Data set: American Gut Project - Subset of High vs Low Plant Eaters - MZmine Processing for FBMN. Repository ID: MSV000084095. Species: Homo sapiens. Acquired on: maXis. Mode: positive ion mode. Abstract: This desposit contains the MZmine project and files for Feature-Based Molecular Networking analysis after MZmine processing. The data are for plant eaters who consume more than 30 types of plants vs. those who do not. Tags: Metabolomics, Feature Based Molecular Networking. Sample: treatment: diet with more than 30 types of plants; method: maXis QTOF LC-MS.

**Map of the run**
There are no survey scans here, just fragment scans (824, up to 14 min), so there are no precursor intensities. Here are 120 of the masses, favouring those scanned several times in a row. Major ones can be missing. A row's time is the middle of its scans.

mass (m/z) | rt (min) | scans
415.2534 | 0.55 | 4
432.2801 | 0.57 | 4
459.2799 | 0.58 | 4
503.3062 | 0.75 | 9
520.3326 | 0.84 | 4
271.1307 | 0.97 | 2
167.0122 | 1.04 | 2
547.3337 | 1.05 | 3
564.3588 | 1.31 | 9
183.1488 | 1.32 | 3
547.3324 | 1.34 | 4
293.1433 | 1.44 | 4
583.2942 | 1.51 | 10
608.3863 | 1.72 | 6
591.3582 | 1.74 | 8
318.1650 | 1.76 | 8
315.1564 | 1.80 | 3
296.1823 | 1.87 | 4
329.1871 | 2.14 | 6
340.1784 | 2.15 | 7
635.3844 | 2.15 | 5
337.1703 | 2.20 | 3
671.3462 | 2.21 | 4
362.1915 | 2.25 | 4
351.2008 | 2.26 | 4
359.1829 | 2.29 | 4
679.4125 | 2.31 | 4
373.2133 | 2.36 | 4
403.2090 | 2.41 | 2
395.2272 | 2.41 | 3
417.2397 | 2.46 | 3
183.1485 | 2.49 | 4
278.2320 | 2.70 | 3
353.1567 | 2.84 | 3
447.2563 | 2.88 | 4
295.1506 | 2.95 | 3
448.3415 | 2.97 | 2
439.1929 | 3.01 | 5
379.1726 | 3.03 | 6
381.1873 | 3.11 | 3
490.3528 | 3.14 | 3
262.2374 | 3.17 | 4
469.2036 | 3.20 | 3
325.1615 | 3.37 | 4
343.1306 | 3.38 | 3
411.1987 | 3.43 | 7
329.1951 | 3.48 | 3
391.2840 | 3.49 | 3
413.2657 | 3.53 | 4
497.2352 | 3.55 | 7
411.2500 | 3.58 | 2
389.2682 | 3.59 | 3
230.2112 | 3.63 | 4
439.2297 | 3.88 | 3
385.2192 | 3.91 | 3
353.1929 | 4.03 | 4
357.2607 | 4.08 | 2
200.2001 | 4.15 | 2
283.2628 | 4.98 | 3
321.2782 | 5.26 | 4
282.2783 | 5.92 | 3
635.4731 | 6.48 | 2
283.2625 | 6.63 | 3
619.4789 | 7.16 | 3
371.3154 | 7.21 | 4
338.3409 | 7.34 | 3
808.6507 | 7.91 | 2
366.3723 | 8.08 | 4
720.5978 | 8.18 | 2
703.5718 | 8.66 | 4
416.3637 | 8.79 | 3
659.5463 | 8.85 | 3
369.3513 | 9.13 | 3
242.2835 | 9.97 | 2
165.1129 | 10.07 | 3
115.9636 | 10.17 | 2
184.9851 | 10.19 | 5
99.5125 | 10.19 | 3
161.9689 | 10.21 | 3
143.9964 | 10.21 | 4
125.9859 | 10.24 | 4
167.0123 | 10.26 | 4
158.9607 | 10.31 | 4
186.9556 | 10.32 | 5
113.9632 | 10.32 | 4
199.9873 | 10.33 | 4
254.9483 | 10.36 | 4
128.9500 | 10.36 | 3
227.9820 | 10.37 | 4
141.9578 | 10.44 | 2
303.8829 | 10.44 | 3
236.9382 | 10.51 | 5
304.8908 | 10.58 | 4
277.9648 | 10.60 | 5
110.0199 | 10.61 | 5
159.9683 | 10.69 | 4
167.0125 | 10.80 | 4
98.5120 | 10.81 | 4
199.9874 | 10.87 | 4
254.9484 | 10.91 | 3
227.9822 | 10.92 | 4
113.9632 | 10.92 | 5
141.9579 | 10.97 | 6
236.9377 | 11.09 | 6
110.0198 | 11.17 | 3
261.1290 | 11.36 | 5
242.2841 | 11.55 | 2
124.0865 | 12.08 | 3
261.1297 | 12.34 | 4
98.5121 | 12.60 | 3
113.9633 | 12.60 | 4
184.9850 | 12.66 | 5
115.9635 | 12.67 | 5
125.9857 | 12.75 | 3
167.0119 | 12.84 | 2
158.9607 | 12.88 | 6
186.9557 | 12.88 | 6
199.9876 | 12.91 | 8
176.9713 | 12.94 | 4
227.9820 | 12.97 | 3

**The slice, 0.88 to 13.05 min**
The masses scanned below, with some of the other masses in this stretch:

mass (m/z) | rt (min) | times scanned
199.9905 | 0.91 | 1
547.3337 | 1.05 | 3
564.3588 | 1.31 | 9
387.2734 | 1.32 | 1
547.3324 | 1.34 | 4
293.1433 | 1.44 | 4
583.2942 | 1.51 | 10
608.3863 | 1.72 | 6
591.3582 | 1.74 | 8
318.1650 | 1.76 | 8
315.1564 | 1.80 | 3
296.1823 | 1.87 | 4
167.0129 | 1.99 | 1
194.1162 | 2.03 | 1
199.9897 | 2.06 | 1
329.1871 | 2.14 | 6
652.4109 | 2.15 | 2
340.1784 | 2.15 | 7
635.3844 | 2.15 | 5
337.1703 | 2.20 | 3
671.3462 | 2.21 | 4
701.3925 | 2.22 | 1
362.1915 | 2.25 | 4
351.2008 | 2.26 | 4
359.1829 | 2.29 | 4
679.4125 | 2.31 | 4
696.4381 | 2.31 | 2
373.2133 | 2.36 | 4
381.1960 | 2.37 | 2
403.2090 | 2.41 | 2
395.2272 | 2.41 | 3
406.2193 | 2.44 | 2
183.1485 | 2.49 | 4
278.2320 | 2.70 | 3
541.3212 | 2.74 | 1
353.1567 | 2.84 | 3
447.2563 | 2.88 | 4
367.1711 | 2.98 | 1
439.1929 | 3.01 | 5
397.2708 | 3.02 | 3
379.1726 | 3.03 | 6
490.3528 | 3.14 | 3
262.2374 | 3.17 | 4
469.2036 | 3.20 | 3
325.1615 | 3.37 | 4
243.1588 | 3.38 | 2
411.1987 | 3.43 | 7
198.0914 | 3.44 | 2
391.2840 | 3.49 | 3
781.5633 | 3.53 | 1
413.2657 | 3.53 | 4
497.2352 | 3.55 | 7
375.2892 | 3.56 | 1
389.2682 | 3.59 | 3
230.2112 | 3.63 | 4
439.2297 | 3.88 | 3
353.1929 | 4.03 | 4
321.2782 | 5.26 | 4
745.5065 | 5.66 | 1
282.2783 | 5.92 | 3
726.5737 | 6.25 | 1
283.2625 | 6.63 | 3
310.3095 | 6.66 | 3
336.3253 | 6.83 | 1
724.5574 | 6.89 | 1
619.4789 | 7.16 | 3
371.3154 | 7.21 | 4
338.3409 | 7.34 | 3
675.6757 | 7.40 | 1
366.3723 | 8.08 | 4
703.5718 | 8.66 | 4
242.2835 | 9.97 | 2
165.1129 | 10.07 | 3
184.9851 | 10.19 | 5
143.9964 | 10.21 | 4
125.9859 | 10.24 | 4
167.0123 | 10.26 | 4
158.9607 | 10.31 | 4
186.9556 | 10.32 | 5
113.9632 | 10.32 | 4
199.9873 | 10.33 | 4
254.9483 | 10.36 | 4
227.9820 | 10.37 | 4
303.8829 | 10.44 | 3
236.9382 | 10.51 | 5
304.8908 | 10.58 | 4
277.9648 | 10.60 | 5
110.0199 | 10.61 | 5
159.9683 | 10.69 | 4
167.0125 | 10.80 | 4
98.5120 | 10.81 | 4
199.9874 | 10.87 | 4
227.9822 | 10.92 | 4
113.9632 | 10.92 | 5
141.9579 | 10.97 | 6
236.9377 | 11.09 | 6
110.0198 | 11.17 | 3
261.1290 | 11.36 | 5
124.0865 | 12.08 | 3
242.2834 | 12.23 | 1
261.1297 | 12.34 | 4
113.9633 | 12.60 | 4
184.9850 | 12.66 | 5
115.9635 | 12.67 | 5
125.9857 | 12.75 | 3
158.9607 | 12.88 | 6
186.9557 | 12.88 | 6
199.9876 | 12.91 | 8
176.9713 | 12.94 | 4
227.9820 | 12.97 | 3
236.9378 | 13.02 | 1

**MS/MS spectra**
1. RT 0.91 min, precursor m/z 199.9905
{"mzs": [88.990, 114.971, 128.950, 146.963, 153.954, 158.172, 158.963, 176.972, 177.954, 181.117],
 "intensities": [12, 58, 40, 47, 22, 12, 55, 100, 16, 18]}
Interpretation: Likely inorganic or metal-containing ion. Confidence 0.80.

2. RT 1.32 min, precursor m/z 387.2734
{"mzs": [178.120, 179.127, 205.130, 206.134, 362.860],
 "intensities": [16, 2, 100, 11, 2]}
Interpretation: Ion formula C20H36N4NaO2+; adduct and structure open. Confidence 0.98.
Peaks: m/z 205.130 C10H18N2NaO+; m/z 178.120 C9H17NNaO+

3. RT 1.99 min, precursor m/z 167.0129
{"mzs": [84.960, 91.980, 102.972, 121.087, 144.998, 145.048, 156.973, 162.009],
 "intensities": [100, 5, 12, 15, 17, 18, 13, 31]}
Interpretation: Likely inorganic or metal-containing ion. A better scan would help confirm this. Confidence 0.76.

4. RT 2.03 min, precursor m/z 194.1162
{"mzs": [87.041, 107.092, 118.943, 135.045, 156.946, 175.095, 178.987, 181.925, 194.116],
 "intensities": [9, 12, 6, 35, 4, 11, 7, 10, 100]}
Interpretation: Ion formula probably C11H16NO2+. A better scan would help confirm this.

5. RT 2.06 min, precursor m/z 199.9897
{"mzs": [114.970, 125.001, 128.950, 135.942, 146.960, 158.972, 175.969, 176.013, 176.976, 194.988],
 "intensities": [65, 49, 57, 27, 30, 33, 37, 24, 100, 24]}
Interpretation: Likely inorganic or metal-containing ion. Confidence 0.65.

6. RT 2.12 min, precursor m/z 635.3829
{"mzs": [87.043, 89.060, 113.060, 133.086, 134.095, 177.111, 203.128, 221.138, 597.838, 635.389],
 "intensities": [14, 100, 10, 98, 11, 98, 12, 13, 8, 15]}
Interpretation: Likely HO-PEG14-OH, OCCOCCOCCOCCOCCOCCOCCOCCOCCOCCOCCOCCOCCOCCO (C28H58O15, [M+H]+). Confidence 0.77. Class: Organooxygen compounds. A better scan would help confirm this.
Possible structures for C28H58O15 [M+H]+ (probability): HO-PEG14-OH, OCCOCCOCCOCCOCCOCCOCCOCCOCCOCCOCCOCCOCCOCCO, p=77%; none of these, p=23%
Peaks: m/z 635.389 C28H59O15+ (precursor); m/z 221.138 C10H21O5+ (*CCOCCOCCOCCOCCO); m/z 203.128 C10H19O4+; m/z 177.111 C8H17O4+ (*CCOCCOCCOCCO); m/z 133.086 C6H13O3+ (*CCOCCOCCO); m/z 89.060 C4H9O2+ (*CCOCCO); m/z 87.043 C4H7O2+

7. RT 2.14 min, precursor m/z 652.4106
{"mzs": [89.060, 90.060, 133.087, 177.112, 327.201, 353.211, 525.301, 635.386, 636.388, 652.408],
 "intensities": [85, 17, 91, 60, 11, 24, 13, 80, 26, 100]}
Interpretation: Comes out with scan 6, and together they fit one molecule, C28H58O15, as [M+H]+ there and [M+NH4]+ here. The ion is then C28H62NO15+.

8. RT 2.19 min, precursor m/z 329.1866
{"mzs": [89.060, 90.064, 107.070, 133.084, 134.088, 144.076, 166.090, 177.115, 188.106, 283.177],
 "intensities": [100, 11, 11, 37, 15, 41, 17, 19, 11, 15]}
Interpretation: By mass alone: 107.070 C4H11O3+, 89.060 C4H9O2+. Commonly read as 89.060 (polyethylene glycol unit), though other structures fit.

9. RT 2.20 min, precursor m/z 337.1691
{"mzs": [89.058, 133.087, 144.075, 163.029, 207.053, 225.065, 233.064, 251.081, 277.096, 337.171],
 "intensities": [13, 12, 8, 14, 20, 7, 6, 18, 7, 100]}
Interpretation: By mass alone: 144.075 C5H10N3O2+.

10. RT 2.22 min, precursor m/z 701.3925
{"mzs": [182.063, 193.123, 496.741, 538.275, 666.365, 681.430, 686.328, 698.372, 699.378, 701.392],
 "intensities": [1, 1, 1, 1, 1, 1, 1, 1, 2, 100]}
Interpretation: Ion formula C30H62NaO16+; adduct and structure open. This ion alone may not settle the call.

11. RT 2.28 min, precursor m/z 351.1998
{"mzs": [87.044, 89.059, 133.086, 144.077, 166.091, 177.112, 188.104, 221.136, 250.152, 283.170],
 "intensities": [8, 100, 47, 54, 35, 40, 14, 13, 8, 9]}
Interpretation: Ion formula probably C16H31O8+. A better scan would help confirm this. Confidence 0.72.
Peaks: m/z 177.112 C8H17O4+; m/z 133.086 C6H13O3+; m/z 89.059 C4H9O2+; m/z 87.044 C4H7O2+

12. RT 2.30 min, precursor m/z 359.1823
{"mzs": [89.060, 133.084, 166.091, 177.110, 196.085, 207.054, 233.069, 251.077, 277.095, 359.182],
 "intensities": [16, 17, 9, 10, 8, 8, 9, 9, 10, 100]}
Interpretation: No annotation.

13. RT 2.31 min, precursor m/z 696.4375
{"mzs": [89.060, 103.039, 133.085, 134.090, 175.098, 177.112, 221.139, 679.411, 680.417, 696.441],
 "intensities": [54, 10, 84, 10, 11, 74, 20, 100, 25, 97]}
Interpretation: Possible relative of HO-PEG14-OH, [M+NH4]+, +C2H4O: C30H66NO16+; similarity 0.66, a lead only. Neutral losses: NH3 to 679.411. By mass alone: 103.039 C4H7O3+, 89.060 C4H9O2+. Commonly read as 89.060 (polyethylene glycol unit), though other structures fit.

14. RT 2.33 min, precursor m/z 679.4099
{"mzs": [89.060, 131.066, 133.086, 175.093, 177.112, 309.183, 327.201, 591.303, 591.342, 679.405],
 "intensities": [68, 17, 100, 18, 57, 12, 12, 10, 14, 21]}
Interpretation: Likely HO-PEG15-OH, OCCOCCOCCOCCOCCOCCOCCOCCOCCOCCOCCOCCOCCOCCOCCO (C30H62O16, [M+H]+). Confidence 0.82. Class: Organooxygen compounds.
Possible structures for C30H62O16 [M+H]+ (probability): HO-PEG15-OH, OCCOCCOCCOCCOCCOCCOCCOCCOCCOCCOCCOCCOCCOCCOCCO, p=82%; none of these, p=18%
Peaks: m/z 679.405 C30H63O16+ (precursor); m/z 327.201 C14H31O8+ (*OCCOCCOCCOCCOCCOCCOCCO); m/z 309.183 C21H25O2+; m/z 177.112 C8H17O4+ (*CCOCCOCCOCCO); m/z 133.086 C6H13O3+ (*CCOCCOCCO); m/z 89.060 C4H9O2+ (*CCOCCO)

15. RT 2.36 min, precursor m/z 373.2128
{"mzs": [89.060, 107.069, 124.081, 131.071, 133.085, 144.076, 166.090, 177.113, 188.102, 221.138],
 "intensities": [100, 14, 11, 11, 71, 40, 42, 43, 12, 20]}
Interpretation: Likely magnesium adduct ion: MgC11H33N4O8+. Confidence 0.58.

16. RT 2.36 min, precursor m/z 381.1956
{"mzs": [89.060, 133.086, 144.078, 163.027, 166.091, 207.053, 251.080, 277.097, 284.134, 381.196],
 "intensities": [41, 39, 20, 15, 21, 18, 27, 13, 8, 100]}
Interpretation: By mass alone: 89.060 C4H9O2+. Commonly read as 89.060 (polyethylene glycol unit), though other structures fit.

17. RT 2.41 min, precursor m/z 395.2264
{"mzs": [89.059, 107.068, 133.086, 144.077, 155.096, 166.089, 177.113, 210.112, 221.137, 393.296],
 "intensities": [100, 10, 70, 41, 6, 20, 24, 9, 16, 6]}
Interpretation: Ion formula probably C18H35O9+. A better scan would help confirm this. Confidence 0.64.
Peaks: m/z 221.137 C10H21O5+; m/z 133.086 C6H13O3+; m/z 89.059 C4H9O2+

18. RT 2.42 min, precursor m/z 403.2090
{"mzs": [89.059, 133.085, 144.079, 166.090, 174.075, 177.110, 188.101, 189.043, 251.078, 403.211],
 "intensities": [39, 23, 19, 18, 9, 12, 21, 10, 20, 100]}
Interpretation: By mass alone: 89.059 C4H9O2+. Commonly read as 89.059 (polyethylene glycol unit), though other structures fit.

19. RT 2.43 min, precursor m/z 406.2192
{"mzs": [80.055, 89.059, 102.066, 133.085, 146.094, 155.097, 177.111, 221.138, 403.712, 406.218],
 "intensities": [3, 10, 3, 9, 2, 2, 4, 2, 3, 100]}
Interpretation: By mass alone: 89.059 C4H9O2+. Commonly read as 89.059 (polyethylene glycol unit), though other structures fit.

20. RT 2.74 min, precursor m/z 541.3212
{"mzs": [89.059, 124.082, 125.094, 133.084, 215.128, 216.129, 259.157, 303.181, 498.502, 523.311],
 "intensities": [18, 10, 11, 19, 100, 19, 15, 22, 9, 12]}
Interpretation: C25H49O12+; most likely C25H48O12 as [M+H]+. No structure assigned. Confidence 0.92.
Possible structures for C25H48O12 [M+H]+ (probability): O=C(O)CCCCCCCC(=O)OCCOCCOCCOCCOCCOCCOCCOCCO (in silico), p=19%; none of these, p=81%
Peaks: m/z 523.311 C25H47O11+ (loss of H2O); m/z 215.128 C11H19O4+; m/z 133.084 C6H13O3+; m/z 89.059 C4H9O2+

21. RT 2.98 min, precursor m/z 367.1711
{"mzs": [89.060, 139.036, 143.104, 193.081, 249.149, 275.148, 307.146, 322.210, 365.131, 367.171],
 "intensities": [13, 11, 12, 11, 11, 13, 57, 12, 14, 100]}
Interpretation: Ion formula probably C17H28NaO7+. A better scan would help confirm this.

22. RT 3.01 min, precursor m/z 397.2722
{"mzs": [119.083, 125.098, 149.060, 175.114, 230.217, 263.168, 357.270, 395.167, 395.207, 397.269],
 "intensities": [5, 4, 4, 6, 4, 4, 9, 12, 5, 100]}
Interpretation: No confident match or formula.

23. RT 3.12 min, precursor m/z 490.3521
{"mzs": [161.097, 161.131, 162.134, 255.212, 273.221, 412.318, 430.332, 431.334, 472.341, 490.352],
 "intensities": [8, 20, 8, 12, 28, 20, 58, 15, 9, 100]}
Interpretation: C29H48NO5+; most likely C29H47NO5 as [M+H]+. No structure assigned. Confidence 0.92. Class: Steroids and steroid derivatives.
Possible structures for C29H47NO5 [M+H]+ (probability): CC(=O)OC1CC(CO)CNC12OC1CC3C4CCC5CC(O)CCC5(C)C4CCC3(C)C1C2C (in silico), p=15%; CC(=O)OC1CCC2(C)C(CCC3C2CCC2(C)C3CC3OC4(NCC(CO)CC4O)C(C)C32)C1 (in silico), p=3%; none of these, p=82%
Peaks: m/z 490.352 C29H48NO5+ (precursor); m/z 472.341 C29H46NO4+ (loss of H2O); m/z 430.332 C27H44NO3+ (loss of C2H4O2); m/z 412.318 C27H42NO2+ (loss of C2H6O3); m/z 273.221 C19H29O+; m/z 161.131 C12H17+

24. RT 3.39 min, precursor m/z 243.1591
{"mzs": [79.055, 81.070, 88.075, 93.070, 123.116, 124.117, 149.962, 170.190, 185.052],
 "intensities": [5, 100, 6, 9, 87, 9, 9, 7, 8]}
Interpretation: C13H23O4+; most likely C13H22O4 as [M+H]+. No structure assigned. Confidence 0.92.
Peaks: m/z 123.116 C9H15+; m/z 93.070 C7H9+; m/z 81.070 C6H9+; m/z 79.055 C6H7+

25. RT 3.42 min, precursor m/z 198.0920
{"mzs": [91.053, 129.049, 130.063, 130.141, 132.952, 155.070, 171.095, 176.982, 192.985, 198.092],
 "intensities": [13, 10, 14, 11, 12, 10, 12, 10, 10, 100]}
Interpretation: Ion formula C13H12NO+; adduct and structure open. A better scan would help confirm this.

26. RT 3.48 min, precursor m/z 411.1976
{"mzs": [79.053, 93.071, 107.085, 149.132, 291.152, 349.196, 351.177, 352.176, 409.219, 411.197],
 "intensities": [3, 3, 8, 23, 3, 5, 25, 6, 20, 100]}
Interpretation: C19H32NaO8+; most likely C19H32O8 as [M+Na]+. No structure assigned. Confidence 0.97.
Peaks: m/z 411.197 C19H32NaO8+ (precursor); m/z 351.177 C17H28NaO6+ (loss of C2H4O2); m/z 349.196 C18H30NaO5+ (loss of CH2O3); m/z 149.132 C11H17+; m/z 107.085 C8H11+; m/z 79.053 C6H7+

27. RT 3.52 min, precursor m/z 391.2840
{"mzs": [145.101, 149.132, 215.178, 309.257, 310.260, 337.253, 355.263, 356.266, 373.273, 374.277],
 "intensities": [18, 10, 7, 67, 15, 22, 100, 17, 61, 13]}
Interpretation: Putatively 12-Ketolithocholic acid (C24H38O4, [M+H]+): C1(=O)CC2C(CCC3CC(O)CCC32C)C2CCC(C(C)CCC(=O)O)C12C.
Peaks: m/z 373.273 C24H37O3+ (loss of H2O); m/z 355.263 C24H35O2+ (loss of 2 H2O); m/z 337.253 C24H33O+ (loss of 3 H2O); m/z 309.257 C23H33+; m/z 215.178 C16H23+; m/z 149.132 C11H17+; m/z 145.101 C11H13+

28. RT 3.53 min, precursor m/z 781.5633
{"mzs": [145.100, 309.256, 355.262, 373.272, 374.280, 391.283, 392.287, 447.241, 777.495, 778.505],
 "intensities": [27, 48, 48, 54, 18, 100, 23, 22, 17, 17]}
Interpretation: Elutes with scan 27, and the two masses fit one molecule, C24H38O4, as [M+H]+ there and [2M+H]+ here. The ion is then C48H77O8+.
Peaks: m/z 391.283 C24H39O4+; m/z 374.280 C24H38O3+•; m/z 373.272 C24H37O3+; m/z 355.262 C24H35O2+; m/z 309.256 C23H33+; m/z 145.100 C11H13+

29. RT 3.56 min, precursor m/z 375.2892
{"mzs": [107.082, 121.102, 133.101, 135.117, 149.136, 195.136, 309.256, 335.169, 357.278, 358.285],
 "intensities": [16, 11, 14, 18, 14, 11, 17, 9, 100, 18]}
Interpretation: Ion formula C24H39O3+; adduct and structure open. Confidence 1.00. Class: Steroids and steroid derivatives.
Peaks: m/z 358.285 C24H38O2+•; m/z 357.278 C24H37O2+ (loss of H2O); m/z 309.256 C23H33+; m/z 133.101 C10H13+

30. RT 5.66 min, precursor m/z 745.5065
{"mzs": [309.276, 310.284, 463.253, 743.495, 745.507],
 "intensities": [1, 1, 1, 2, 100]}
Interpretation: C38H74NaO12+; most likely C38H74O12 as [M+Na]+. No structure assigned. Confidence 0.71.
Possible structures for C38H74O12 [M+Na]+ (probability): CCCCCCCCC=CCCCCCCCC(=O)OCCOCCOCCOCCOCCOCCOCCOCCOCCOCCO (in silico), p=16%; none of these, p=84%
Peaks: m/z 745.507 C38H74NaO12+ (precursor); m/z 463.253 C22H39O10+

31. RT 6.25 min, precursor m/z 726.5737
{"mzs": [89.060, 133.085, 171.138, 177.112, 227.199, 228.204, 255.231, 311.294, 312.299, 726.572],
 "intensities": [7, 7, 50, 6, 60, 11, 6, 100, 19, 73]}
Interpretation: C38H80NO11+; most likely C38H76O11 as [M+NH4]+. No structure assigned. Confidence 0.96. Class: Fatty Acyls.
Possible structures for C38H76O11 [M+NH4]+ (probability): CCCCCCCCCCCCCCCCCC(=O)OCCOCCOCCOCCOCCOCCOCCOCCOCCOCC, p=49%; CCCCCCCCCCCCOCCOCCOCCOCCOCCOCCOCCOCCOCCOC(=O)CCCCCCC, p=10%; CCCCCCCCC=CCCCCCCCCOCCOCCOCCOCCOCCOCCOCCOCCOCCOCCO, p=9%; CCCCCCCCCCCC(=O)OCCOCCOCCOCCOCCOCCOCCOCCOCCOCCCCCCCC, p=3%; none of these, p=29%
Peaks: m/z 726.572 C38H80NO11+ (precursor); m/z 311.294 C20H39O2+; m/z 255.231 C16H31O2+; m/z 227.199 C14H27O2+; m/z 171.138 C10H19O2+

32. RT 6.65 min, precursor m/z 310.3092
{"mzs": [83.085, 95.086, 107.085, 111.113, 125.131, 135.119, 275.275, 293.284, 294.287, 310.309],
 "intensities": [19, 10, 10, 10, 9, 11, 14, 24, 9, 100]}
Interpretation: Likely the lipid FA 20:1 amide (C20H39NO, [M+H]+).

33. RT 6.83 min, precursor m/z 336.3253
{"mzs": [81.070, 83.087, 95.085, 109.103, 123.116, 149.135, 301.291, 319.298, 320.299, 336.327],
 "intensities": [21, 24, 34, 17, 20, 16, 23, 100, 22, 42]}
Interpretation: Ion formula C22H42NO+; adduct and structure open. Confidence 0.97.
Peaks: m/z 336.327 C22H42NO+ (precursor); m/z 319.298 C22H39O+ (loss of NH3); m/z 123.116 C9H15+; m/z 95.085 C7H11+; m/z 81.070 C6H9+

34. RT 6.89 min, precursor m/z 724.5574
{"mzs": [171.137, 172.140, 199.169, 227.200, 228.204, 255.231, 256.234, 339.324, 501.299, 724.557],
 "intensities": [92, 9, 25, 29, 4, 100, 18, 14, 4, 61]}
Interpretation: C38H78NO11+; most likely C38H74O11 as [M+NH4]+. No structure assigned. Confidence 0.97. Class: Glycerolipids.
Possible structures for C38H74O11 [M+NH4]+ (probability): CCCCCCCCCCCCCC(=O)OCCOCCOCCOCCOCCOCCOCCOCCOC(=O)CCCCCCC (in silico), p=18%; CCCCCCCCCCCC(=O)OCCOCCOCCOCCOCCOCCOCCOCCOC(=O)CCCCCCCCC, p=4%; none of these, p=78%
Peaks: m/z 724.557 C38H78NO11+ (precursor); m/z 339.324 C22H43O2+; m/z 255.231 C16H31O2+; m/z 227.200 C14H27O2+; m/z 199.169 C12H23O2+; m/z 171.137 C10H19O2+

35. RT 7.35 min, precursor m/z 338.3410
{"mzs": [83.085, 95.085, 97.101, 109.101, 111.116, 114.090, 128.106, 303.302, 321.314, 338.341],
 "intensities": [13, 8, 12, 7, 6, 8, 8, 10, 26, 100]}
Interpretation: [M+H]+ of FA 22:1 amide, C22H43NO; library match, given at the level the spectrum supports.
Peaks: m/z 338.341 C22H44NO+ (precursor); m/z 321.314 C22H41O+ (loss of NH3); m/z 303.302 C22H39+ (loss of H2O + NH3); m/z 128.106 C7H14NO+; m/z 114.090 C6H12NO+; m/z 111.116 C8H15+; m/z 109.101 C8H13+; m/z 97.101 C7H13+; m/z 95.085 C7H11+; m/z 83.085 C6H11+

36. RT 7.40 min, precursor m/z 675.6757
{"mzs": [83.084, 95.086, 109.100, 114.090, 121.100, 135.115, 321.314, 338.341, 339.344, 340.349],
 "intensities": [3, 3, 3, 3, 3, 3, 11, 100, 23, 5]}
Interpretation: Comes out with scan 35, and together they fit one molecule, C22H43NO, as [M+H]+ there and [2M+H]+ here. That would make the ion C44H87N2O2+.
Peaks: m/z 338.341 C22H44NO+; m/z 321.314 C22H41O+

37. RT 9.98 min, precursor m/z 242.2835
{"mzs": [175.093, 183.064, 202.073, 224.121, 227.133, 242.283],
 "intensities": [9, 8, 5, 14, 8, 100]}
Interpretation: Ion formula probably C16H36N+.

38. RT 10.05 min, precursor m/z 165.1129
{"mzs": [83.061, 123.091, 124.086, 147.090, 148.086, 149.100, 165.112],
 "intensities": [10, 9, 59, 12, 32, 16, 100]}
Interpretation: Ion formula probably C8H13N4+. Confidence 0.81.
Peaks: m/z 165.112 C8H13N4+ (precursor); m/z 148.086 C8H10N3+ (loss of NH3); m/z 124.086 C6H10N3+ (loss of C2H3N); m/z 123.091 C7H11N2+ (loss of CH2N2)

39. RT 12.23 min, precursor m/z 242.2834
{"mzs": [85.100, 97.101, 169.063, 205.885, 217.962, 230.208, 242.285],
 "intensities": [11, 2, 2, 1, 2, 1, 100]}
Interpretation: Ion formula C16H36N+; adduct and structure open. Confidence 1.00. Class: Organonitrogen compounds.
Peaks: m/z 242.285 C16H36N+ (precursor); m/z 97.101 C7H13+; m/z 85.100 C6H13+

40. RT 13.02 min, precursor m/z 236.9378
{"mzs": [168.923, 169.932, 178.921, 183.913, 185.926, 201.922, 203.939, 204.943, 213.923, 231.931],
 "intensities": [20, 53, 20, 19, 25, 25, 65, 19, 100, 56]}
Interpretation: Likely inorganic or metal-containing ion. Confidence 0.80.

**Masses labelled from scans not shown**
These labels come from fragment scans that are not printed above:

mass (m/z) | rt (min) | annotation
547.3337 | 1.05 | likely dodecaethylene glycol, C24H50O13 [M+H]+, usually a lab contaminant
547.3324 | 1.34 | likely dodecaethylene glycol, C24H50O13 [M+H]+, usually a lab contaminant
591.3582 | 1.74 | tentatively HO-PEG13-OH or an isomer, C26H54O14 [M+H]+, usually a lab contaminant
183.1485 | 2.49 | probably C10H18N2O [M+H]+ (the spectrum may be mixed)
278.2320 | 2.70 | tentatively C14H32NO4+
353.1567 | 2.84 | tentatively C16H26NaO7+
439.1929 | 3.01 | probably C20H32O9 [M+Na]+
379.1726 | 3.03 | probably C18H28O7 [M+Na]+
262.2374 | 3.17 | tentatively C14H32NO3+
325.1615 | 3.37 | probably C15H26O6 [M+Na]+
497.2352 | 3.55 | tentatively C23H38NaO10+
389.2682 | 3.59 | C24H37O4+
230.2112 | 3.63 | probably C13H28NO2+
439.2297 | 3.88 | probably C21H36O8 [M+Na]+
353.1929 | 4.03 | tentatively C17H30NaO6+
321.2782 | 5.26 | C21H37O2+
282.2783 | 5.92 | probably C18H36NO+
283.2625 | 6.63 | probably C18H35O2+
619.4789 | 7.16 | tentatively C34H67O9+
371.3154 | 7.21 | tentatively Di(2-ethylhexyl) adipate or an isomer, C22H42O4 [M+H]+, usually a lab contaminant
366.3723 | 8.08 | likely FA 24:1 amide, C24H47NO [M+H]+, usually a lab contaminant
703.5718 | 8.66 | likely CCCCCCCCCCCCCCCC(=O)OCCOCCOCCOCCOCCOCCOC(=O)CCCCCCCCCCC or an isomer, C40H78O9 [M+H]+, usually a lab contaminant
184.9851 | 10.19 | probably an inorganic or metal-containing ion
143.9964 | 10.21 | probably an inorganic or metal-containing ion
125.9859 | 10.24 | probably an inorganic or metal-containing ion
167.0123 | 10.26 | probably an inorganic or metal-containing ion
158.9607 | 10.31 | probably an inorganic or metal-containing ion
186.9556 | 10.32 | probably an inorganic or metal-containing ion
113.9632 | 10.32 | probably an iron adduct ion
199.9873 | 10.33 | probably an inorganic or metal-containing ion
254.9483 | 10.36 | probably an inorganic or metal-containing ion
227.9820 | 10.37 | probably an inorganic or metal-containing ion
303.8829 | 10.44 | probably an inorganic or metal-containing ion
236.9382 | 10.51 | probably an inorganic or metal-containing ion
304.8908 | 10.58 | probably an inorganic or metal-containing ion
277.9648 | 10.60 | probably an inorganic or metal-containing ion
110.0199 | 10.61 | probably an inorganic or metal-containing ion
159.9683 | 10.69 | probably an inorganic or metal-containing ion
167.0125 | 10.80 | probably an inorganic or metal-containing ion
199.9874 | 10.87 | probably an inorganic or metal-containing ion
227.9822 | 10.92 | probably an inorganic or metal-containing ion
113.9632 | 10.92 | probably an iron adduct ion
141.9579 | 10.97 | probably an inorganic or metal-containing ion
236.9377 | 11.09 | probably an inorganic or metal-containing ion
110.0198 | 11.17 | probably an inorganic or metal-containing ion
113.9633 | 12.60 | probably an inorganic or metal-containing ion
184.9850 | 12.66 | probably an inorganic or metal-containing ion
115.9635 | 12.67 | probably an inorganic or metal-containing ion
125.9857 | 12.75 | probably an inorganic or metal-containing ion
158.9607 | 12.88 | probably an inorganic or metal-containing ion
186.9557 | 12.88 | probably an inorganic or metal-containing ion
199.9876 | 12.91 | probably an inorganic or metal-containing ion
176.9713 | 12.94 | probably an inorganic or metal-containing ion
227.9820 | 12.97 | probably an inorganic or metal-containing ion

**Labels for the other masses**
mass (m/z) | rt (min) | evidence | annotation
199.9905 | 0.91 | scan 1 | probably an inorganic or metal-containing ion
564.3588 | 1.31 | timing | probably [M+NH4]+ of the molecule that gives 547.3324 (likely dodecaethylene glycol), usually a lab contaminant
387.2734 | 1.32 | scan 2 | C20H36N4NaO2+
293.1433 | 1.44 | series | likely a PEG-type polymer or detergent, one of a series 44.026 Da apart in neutral mass
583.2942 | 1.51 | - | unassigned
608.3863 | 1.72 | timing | probably [M+NH4]+ of the molecule that gives 591.3582 (tentatively HO-PEG13-OH or an isomer), usually a lab contaminant
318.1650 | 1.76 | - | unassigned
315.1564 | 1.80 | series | likely a PEG-type polymer or detergent, one of a series 44.026 Da apart in neutral mass
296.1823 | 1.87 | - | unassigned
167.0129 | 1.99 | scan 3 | probably an inorganic or metal-containing ion
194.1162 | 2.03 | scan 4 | tentatively C11H16NO2+
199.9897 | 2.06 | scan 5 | probably an inorganic or metal-containing ion
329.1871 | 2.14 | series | likely a PEG-type polymer or detergent, one of a series 44.026 Da apart in neutral mass
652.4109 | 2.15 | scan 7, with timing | probably [M+NH4]+ of the molecule that gives 635.3844 (likely HO-PEG14-OH), usually a lab contaminant
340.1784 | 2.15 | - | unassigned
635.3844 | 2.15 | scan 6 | likely HO-PEG14-OH, C28H58O15 [M+H]+, usually a lab contaminant
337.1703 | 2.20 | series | likely a PEG-type polymer or detergent, one of a series 44.026 Da apart in neutral mass
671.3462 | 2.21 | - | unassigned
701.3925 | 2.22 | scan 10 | probably C30H62NaO16+
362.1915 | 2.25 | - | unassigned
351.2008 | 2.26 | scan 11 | tentatively C16H31O8+, in a PEG-type series, so probably a contaminant
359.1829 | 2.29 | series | likely a PEG-type polymer or detergent, one of a series 44.026 Da apart in neutral mass
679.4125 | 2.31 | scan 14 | likely HO-PEG15-OH, C30H62O16 [M+H]+, usually a lab contaminant
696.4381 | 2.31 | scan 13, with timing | probably [M+NH4]+ of the molecule that gives 679.4125 (likely HO-PEG15-OH), usually a lab contaminant
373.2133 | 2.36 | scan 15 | probably a magnesium adduct ion, in a PEG-type series, so probably a contaminant
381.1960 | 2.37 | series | likely a PEG-type polymer or detergent, one of a series 44.026 Da apart in neutral mass
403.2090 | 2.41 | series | likely a PEG-type polymer or detergent, one of a series 44.026 Da apart in neutral mass
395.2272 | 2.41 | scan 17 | tentatively C18H35O9+, in a PEG-type series, so probably a contaminant
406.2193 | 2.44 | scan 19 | unassigned
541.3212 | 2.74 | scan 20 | probably C25H48O12 [M+H]+
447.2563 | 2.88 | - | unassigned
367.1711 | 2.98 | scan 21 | tentatively C17H28NaO7+
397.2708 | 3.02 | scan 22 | unassigned
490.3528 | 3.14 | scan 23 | probably C29H47NO5 [M+H]+
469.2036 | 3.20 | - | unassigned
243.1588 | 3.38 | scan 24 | probably C13H22O4 [M+H]+
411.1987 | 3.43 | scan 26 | probably C19H32O8 [M+Na]+
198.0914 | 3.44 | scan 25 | probably C13H12NO+
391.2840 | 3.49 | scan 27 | putatively 12-Ketolithocholic acid, C24H38O4 [M+H]+
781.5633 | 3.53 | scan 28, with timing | probably [2M+H]+ of the molecule that gives 391.2840 (putatively 12-Ketolithocholic acid)
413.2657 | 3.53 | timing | probably [M+Na]+ of the molecule that gives 391.2840 (putatively 12-Ketolithocholic acid)
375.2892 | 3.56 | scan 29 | C24H39O3+
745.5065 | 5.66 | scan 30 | probably C38H74O12 [M+Na]+
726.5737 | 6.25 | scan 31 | probably C38H76O11 [M+NH4]+
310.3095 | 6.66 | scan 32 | likely FA 20:1 amide, C20H39NO [M+H]+
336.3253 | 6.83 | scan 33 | C22H42NO+
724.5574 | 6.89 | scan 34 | probably C38H74O11 [M+NH4]+
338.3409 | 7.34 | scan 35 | putatively FA 22:1 amide, C22H43NO [M+H]+, usually a lab contaminant
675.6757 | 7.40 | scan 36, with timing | probably [2M+H]+ of the molecule that gives 338.3409 (putatively FA 22:1 amide), usually a lab contaminant
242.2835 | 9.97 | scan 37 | tentatively C16H36N+
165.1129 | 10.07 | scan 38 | tentatively C8H13N4+
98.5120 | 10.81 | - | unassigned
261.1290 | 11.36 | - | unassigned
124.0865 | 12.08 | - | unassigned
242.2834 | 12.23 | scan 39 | C16H36N+
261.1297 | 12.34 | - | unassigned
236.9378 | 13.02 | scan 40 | probably an inorganic or metal-containing ion

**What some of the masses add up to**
- At 1.34 min, 2 masses probably come from one molecule, likely dodecaethylene glycol (C24H50O13), usually a lab contaminant: 547.3324 [M+H]+ and 564.3588 [M+NH4]+.
- At 1.74 min, 2 masses probably come from one molecule, tentatively HO-PEG13-OH or an isomer (C26H54O14), usually a lab contaminant: 591.3582 [M+H]+ and 608.3863 [M+NH4]+.
- At 2.15 min, 2 masses probably come from one molecule, likely HO-PEG14-OH (C28H58O15), usually a lab contaminant: 635.3844 [M+H]+ and 652.4109 [M+NH4]+.
- At 2.31 min, 2 masses probably come from one molecule, likely HO-PEG15-OH (C30H62O16), usually a lab contaminant: 679.4125 [M+H]+ and 696.4381 [M+NH4]+.
- At 3.49 min, 3 masses probably come from one molecule, putatively 12-Ketolithocholic acid (C24H38O4): 391.2840 [M+H]+, 413.2657 [M+Na]+ and 781.5633 [2M+H]+.
- At 7.34 min, 2 masses probably come from one molecule, putatively FA 22:1 amide (C22H43NO), usually a lab contaminant: 338.3409 [M+H]+ and 675.6757 [2M+H]+.